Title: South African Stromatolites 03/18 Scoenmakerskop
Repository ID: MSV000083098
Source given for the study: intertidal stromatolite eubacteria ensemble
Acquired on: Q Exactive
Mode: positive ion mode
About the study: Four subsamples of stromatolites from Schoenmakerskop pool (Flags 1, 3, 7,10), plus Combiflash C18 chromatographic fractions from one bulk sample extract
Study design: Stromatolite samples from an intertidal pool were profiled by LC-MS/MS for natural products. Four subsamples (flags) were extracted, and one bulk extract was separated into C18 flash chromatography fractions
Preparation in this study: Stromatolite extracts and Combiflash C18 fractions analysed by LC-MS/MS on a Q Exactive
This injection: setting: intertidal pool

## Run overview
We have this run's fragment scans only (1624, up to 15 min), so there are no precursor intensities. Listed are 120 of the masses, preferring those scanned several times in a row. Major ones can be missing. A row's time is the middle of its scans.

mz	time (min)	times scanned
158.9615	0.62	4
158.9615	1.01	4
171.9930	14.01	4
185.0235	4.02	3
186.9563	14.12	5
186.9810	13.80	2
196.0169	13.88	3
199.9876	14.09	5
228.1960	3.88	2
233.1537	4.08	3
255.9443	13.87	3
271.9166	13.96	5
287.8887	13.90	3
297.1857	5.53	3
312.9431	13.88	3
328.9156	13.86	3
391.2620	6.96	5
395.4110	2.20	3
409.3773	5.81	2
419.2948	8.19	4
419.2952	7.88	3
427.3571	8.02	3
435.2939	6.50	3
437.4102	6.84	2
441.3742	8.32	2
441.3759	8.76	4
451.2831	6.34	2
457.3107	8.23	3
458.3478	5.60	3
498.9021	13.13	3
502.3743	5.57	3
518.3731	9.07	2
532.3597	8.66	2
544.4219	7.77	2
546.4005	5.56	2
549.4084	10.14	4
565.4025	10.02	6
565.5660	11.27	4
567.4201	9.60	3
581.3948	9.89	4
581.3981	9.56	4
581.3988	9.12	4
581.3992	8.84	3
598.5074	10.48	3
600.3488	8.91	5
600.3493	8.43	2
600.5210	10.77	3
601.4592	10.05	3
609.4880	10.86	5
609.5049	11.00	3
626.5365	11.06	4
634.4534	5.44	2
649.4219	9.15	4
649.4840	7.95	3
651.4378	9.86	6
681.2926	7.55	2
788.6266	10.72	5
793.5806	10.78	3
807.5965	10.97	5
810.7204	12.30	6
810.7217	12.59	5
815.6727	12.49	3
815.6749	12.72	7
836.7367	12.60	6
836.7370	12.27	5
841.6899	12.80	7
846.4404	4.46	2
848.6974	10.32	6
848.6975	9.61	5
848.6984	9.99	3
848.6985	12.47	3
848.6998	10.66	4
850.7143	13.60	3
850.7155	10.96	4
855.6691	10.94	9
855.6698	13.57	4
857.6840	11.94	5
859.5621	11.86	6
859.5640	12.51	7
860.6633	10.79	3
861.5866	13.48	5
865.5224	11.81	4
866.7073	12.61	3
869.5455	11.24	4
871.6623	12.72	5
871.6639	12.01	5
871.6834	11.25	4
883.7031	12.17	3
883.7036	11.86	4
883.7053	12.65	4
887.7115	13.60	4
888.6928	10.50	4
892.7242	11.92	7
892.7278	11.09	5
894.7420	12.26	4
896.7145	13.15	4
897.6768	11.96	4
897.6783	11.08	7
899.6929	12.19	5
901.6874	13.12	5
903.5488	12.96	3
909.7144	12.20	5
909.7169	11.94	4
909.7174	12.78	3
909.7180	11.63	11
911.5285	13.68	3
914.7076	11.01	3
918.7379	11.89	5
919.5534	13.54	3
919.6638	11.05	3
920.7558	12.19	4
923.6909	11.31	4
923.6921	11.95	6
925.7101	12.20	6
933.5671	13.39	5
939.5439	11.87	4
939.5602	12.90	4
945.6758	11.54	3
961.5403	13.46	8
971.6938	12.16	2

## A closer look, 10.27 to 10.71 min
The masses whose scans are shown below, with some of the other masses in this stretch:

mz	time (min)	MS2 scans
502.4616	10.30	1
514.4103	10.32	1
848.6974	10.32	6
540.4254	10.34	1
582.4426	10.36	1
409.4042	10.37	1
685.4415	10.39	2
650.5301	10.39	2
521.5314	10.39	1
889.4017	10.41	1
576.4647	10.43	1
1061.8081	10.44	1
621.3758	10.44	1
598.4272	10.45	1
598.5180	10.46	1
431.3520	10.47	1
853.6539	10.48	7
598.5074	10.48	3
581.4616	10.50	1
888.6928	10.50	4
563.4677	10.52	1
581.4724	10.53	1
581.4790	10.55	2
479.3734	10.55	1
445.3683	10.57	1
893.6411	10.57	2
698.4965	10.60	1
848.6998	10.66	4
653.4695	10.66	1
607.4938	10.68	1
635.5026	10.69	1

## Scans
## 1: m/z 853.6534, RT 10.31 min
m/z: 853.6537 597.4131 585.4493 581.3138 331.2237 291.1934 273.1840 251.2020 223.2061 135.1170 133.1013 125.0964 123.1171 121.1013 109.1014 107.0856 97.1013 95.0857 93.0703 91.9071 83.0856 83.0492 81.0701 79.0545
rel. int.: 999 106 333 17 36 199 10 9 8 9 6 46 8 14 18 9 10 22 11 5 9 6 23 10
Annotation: Tentative composition C51H90NaO8+.
Peaks: 853.6537 C51H90NaO8+ precursor; 597.4131 C35H58NaO6+; 585.4493 C35H62NaO5+; 331.2237 C19H32NaO3+; 291.1934 C16H28NaO3+; 125.0964 C8H13O+; 121.1013 C9H13+; 109.1014 C8H13+; 95.0857 C7H11+; 81.0701 C6H9+

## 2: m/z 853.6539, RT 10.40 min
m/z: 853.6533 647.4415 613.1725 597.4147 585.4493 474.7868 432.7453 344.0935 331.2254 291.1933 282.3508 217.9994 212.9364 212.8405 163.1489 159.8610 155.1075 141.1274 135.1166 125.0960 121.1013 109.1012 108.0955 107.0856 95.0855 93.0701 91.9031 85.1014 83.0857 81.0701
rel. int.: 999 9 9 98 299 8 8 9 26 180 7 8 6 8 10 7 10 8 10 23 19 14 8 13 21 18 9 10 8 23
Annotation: Tentative composition C51H90NaO8+.
Peaks: 853.6533 C51H90NaO8+ precursor; 597.4147 C35H58NaO6+; 585.4493 C35H62NaO5+; 331.2254 C19H32NaO3+; 291.1933 C16H28NaO3+; 125.0960 C8H13O+; 121.1013 C9H13+; 109.1012 C8H13+; 107.0856 C8H11+; 95.0855 C7H11+; 93.0701 C7H9+; 81.0701 C6H9+

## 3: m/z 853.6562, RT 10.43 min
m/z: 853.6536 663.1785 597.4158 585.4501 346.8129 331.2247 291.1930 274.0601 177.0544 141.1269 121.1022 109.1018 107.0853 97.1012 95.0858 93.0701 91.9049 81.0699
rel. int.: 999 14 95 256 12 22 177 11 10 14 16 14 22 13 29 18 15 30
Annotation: Tentative composition C51H90NaO8+.
Peaks: 853.6536 C51H90NaO8+ precursor; 331.2247 C19H32NaO3+; 291.1930 C16H28NaO3+; 177.0544 C10H9O3+; 141.1269 C9H17O+; 121.1022 C9H13+; 109.1018 C8H13+; 107.0853 C8H11+; 97.1012 C7H13+; 95.0858 C7H11+; 93.0701 C7H9+; 81.0699 C6H9+

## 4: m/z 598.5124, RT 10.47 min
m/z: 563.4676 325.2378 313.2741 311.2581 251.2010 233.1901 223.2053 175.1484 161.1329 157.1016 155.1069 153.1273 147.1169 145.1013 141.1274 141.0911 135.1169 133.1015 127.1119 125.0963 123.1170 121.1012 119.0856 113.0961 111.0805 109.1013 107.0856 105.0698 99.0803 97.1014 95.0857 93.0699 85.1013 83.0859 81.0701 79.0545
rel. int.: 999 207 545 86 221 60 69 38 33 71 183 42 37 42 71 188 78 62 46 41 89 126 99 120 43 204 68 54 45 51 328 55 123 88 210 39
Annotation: Fragments with one fitting formula: 157.1016 C12H13+, 155.1069 C9H15O2+, 141.1274 C9H17O+, 141.0911 C8H13O2+, 135.1169 C10H15+, 133.1015 C10H13+, 123.1170 C9H15+, 121.1012 C9H13+, 119.0856 C9H11+, 113.0961 C7H13O+, 109.1013 C8H13+, 107.0856 C8H11+, 105.0698 C8H9+, 97.1014 C7H13+, 95.0857 C7H11+, 93.0699 C7H9+, 85.1013 C6H13+, 83.0859 C6H11+, 81.0701 C6H9+.

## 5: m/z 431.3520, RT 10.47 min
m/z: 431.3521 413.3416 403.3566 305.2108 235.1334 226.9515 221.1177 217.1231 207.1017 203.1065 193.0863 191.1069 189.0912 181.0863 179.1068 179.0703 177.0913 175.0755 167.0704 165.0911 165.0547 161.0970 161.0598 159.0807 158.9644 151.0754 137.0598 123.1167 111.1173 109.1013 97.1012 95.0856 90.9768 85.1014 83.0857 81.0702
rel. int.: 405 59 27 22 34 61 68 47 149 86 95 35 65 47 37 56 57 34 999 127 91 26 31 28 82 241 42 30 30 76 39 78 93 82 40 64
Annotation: Ion formula C28H47O3+; adduct and structure open. (p = 0.99).
Peaks: 431.3521 C28H47O3+ precursor; 413.3416 C28H45O2+ (H2O lost); 221.1177 C13H17O3+; 217.1231 C14H17O2+; 207.1017 C12H15O3+; 203.1065 C13H15O2+; 193.0863 C11H13O3+; 189.0912 C12H13O2+; 181.0863 C10H13O3+; 179.0703 C10H11O3+; 177.0913 C11H13O2+; 167.0704 C9H11O3+; 165.0911 C10H13O2+; 165.0547 C9H9O3+; 151.0754 C9H11O2+; 137.0598 C8H9O2+; 109.1013 C8H13+; 95.0856 C7H11+; 85.1014 C6H13+; 83.0857 C6H11+; 81.0702 C6H9+

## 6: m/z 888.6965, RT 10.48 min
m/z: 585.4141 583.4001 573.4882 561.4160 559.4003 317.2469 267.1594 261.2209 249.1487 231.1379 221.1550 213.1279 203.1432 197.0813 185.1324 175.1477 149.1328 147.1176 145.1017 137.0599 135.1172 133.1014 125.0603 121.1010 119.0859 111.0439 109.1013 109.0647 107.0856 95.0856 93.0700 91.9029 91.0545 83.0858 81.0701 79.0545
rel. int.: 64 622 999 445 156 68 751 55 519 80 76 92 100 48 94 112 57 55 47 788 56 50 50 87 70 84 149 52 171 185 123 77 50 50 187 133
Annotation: Fragments with one fitting formula: 149.1328 C11H17+, 147.1176 C11H15+, 137.0599 C8H9O2+, 135.1172 C10H15+, 133.1014 C10H13+, 125.0603 C7H9O2+, 121.1010 C9H13+, 119.0859 C9H11+, 111.0439 C6H7O2+, 109.1013 C8H13+, 109.0647 C7H9O+, 107.0856 C8H11+, 95.0856 C7H11+, 93.0700 C7H9+, 81.0701 C6H9+, 79.0545 C6H7+.

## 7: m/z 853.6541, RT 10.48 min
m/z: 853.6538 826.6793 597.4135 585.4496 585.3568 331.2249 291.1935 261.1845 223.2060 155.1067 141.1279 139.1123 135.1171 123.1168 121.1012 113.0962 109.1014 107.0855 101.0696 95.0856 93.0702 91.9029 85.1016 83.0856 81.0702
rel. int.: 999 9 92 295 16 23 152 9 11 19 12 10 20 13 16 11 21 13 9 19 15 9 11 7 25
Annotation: Tentative composition C51H90NaO8+.
Peaks: 853.6538 C51H90NaO8+ precursor; 597.4135 C35H58NaO6+; 585.4496 C35H62NaO5+; 331.2249 C19H32NaO3+; 291.1935 C16H28NaO3+; 155.1067 C9H15O2+; 135.1171 C10H15+; 123.1168 C9H15+; 121.1012 C9H13+; 109.1014 C8H13+; 107.0855 C8H11+; 95.0856 C7H11+; 93.0702 C7H9+; 81.0702 C6H9+

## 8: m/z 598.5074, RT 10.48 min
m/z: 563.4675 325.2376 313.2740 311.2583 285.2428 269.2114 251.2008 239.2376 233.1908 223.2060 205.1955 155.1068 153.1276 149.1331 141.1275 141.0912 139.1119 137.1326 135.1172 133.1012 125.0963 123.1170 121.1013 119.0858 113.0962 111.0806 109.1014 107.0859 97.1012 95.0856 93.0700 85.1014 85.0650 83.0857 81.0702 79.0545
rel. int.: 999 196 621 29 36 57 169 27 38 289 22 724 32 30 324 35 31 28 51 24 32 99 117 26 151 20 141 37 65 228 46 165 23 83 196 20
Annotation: Tentative composition C35H68NO6+.
Peaks: 563.4675 C35H63O5+ (H2O + NH3 lost); 325.2376 C19H33O4+; 313.2740 C19H37O3+; 269.2114 C16H29O3+; 251.2008 C16H27O2+; 223.2060 C15H27O+; 155.1068 C9H15O2+; 141.1275 C9H17O+; 135.1172 C10H15+; 123.1170 C9H15+; 121.1013 C9H13+; 113.0962 C7H13O+; 109.1014 C8H13+; 97.1012 C7H13+; 95.0856 C7H11+; 93.0700 C7H9+; 85.1014 C6H13+; 83.0857 C6H11+; 81.0702 C6H9+

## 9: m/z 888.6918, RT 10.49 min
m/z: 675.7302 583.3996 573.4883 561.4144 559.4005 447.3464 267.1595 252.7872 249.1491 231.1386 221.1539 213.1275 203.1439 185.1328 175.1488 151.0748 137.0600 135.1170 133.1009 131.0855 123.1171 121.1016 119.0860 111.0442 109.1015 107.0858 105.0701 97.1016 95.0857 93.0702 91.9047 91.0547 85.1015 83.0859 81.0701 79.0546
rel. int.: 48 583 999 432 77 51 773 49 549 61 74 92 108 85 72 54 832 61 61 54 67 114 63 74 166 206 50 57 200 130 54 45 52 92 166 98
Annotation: Fragments with one fitting formula: 137.0600 C8H9O2+, 135.1170 C10H15+, 133.1009 C10H13+, 131.0855 C10H11+, 123.1171 C9H15+, 121.1016 C9H13+, 119.0860 C9H11+, 111.0442 C6H7O2+, 109.1015 C8H13+, 107.0858 C8H11+, 105.0701 C8H9+, 97.1016 C7H13+, 95.0857 C7H11+, 93.0702 C7H9+, 85.1015 C6H13+, 83.0859 C6H11+, 81.0701 C6H9+, 79.0546 C6H7+.

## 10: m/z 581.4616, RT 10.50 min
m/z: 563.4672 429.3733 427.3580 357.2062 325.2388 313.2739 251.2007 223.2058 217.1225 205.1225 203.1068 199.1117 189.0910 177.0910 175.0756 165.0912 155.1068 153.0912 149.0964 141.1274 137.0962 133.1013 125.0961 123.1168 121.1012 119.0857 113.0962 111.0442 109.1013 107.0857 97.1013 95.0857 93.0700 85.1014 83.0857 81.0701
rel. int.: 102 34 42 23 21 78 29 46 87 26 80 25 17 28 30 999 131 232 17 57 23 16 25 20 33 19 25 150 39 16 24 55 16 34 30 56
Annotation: Ranked ion formulas (unconfirmed): C31H65O9+, score 0.15. Fragments with one fitting formula: 155.1068 C9H15O2+, 141.1274 C9H17O+, 111.0442 C6H7O2+, 95.0857 C7H11+, 81.0701 C6H9+.

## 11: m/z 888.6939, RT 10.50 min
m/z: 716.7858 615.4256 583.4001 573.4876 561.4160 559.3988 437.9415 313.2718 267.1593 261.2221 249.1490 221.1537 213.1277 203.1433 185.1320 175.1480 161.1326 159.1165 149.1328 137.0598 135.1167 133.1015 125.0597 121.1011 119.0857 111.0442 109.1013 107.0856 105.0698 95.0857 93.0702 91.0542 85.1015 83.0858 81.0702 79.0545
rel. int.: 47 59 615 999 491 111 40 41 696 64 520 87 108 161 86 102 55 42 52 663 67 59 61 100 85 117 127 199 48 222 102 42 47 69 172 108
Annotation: Fragments with one fitting formula: 161.1326 C12H17+, 149.1328 C11H17+, 135.1167 C10H15+, 133.1015 C10H13+, 125.0597 C7H9O2+, 121.1011 C9H13+, 119.0857 C9H11+, 111.0442 C6H7O2+, 109.1013 C8H13+, 107.0856 C8H11+, 95.0857 C7H11+, 93.0702 C7H9+, 83.0858 C6H11+, 81.0702 C6H9+, 79.0545 C6H7+.

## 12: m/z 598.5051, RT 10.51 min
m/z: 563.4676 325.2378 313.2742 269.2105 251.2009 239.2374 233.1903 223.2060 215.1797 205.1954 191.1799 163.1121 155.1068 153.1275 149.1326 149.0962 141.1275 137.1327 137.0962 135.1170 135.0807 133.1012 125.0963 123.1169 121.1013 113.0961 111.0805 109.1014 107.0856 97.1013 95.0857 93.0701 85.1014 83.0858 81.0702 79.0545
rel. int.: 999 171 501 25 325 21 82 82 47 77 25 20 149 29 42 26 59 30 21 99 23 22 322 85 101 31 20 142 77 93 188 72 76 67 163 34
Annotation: Ion formula C35H68NO6+; adduct and structure open. (p = 0.96). Likely class: Glycerolipids.
Peaks: 563.4676 C35H63O5+ (H2O + NH3 lost); 325.2378 C19H33O4+; 313.2742 C19H37O3+; 251.2009 C16H27O2+; 233.1903 C16H25O+; 223.2060 C15H27O+; 215.1797 C16H23+; 205.1954 C15H25+; 155.1068 C9H15O2+; 149.1326 C11H17+; 141.1275 C9H17O+; 135.1170 C10H15+; 125.0963 C8H13O+; 123.1169 C9H15+; 121.1013 C9H13+; 109.1014 C8H13+; 107.0856 C8H11+; 97.1013 C7H13+; 95.0857 C7H11+; 93.0701 C7H9+; 85.1014 C6H13+; 83.0858 C6H11+; 81.0702 C6H9+

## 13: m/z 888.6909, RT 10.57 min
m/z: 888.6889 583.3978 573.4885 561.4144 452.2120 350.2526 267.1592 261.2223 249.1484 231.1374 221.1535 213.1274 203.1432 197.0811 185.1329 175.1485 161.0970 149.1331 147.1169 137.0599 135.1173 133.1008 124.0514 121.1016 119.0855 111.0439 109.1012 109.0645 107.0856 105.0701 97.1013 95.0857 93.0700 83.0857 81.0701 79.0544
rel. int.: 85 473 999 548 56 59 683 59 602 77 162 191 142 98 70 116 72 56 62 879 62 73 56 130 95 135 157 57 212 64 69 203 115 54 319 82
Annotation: Fragments with one fitting formula: 149.1331 C11H17+, 147.1169 C11H15+, 135.1173 C10H15+, 133.1008 C10H13+, 121.1016 C9H13+, 119.0855 C9H11+, 111.0439 C6H7O2+, 109.1012 C8H13+, 109.0645 C7H9O+, 107.0856 C8H11+, 105.0701 C8H9+, 97.1013 C7H13+, 95.0857 C7H11+, 93.0700 C7H9+, 83.0857 C6H11+, 81.0701 C6H9+, 79.0544 C6H7+.

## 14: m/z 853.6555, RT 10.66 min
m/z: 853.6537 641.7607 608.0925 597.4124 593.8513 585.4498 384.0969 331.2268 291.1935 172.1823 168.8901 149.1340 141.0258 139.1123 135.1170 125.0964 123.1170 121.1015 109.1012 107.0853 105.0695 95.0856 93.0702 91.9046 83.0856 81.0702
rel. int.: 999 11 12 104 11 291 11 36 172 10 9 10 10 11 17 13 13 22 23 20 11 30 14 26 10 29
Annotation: Tentative composition C51H90NaO8+.
Peaks: 853.6537 C51H90NaO8+ precursor; 597.4124 C35H58NaO6+; 331.2268 C21H31O3+; 291.1935 C16H28NaO3+; 135.1170 C10H15+; 125.0964 C8H13O+; 123.1170 C9H15+; 121.1015 C9H13+; 109.1012 C8H13+; 107.0853 C8H11+; 95.0856 C7H11+; 93.0702 C7H9+; 81.0702 C6H9+

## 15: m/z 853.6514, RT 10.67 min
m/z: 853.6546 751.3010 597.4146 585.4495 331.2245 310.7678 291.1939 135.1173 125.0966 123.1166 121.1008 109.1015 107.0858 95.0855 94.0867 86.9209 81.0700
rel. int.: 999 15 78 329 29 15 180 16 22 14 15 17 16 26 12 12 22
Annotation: Tentative composition C51H90NaO8+.
Peaks: 853.6546 C51H90NaO8+ precursor; 597.4146 C35H58NaO6+; 585.4495 C35H62NaO5+; 331.2245 C19H32NaO3+; 291.1939 C16H28NaO3+; 135.1173 C10H15+; 125.0966 C8H13O+; 123.1166 C9H15+; 121.1008 C9H13+; 109.1015 C8H13+; 107.0858 C8H11+; 95.0855 C7H11+; 81.0700 C6H9+

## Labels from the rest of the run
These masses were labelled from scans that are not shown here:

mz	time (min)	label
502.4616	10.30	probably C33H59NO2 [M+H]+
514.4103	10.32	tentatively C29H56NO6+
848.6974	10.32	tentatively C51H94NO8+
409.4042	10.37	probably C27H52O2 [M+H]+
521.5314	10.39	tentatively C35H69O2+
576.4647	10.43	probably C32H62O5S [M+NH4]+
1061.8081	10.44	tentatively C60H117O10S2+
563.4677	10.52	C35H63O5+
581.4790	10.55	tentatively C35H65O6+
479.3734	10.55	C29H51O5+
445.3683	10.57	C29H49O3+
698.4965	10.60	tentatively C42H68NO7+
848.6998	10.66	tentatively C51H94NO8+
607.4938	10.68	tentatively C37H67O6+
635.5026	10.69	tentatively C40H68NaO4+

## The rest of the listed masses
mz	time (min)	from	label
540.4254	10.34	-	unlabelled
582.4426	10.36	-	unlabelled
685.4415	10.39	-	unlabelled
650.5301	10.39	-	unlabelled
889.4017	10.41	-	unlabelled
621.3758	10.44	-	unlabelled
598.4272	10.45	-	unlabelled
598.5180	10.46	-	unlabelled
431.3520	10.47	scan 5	C28H47O3+
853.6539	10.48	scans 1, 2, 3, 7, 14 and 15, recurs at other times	tentatively C51H90NaO8+ (perhaps background, or a peak's tail)
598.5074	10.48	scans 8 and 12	tentatively C35H68NO6+
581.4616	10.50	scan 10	unlabelled
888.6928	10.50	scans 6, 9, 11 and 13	unlabelled
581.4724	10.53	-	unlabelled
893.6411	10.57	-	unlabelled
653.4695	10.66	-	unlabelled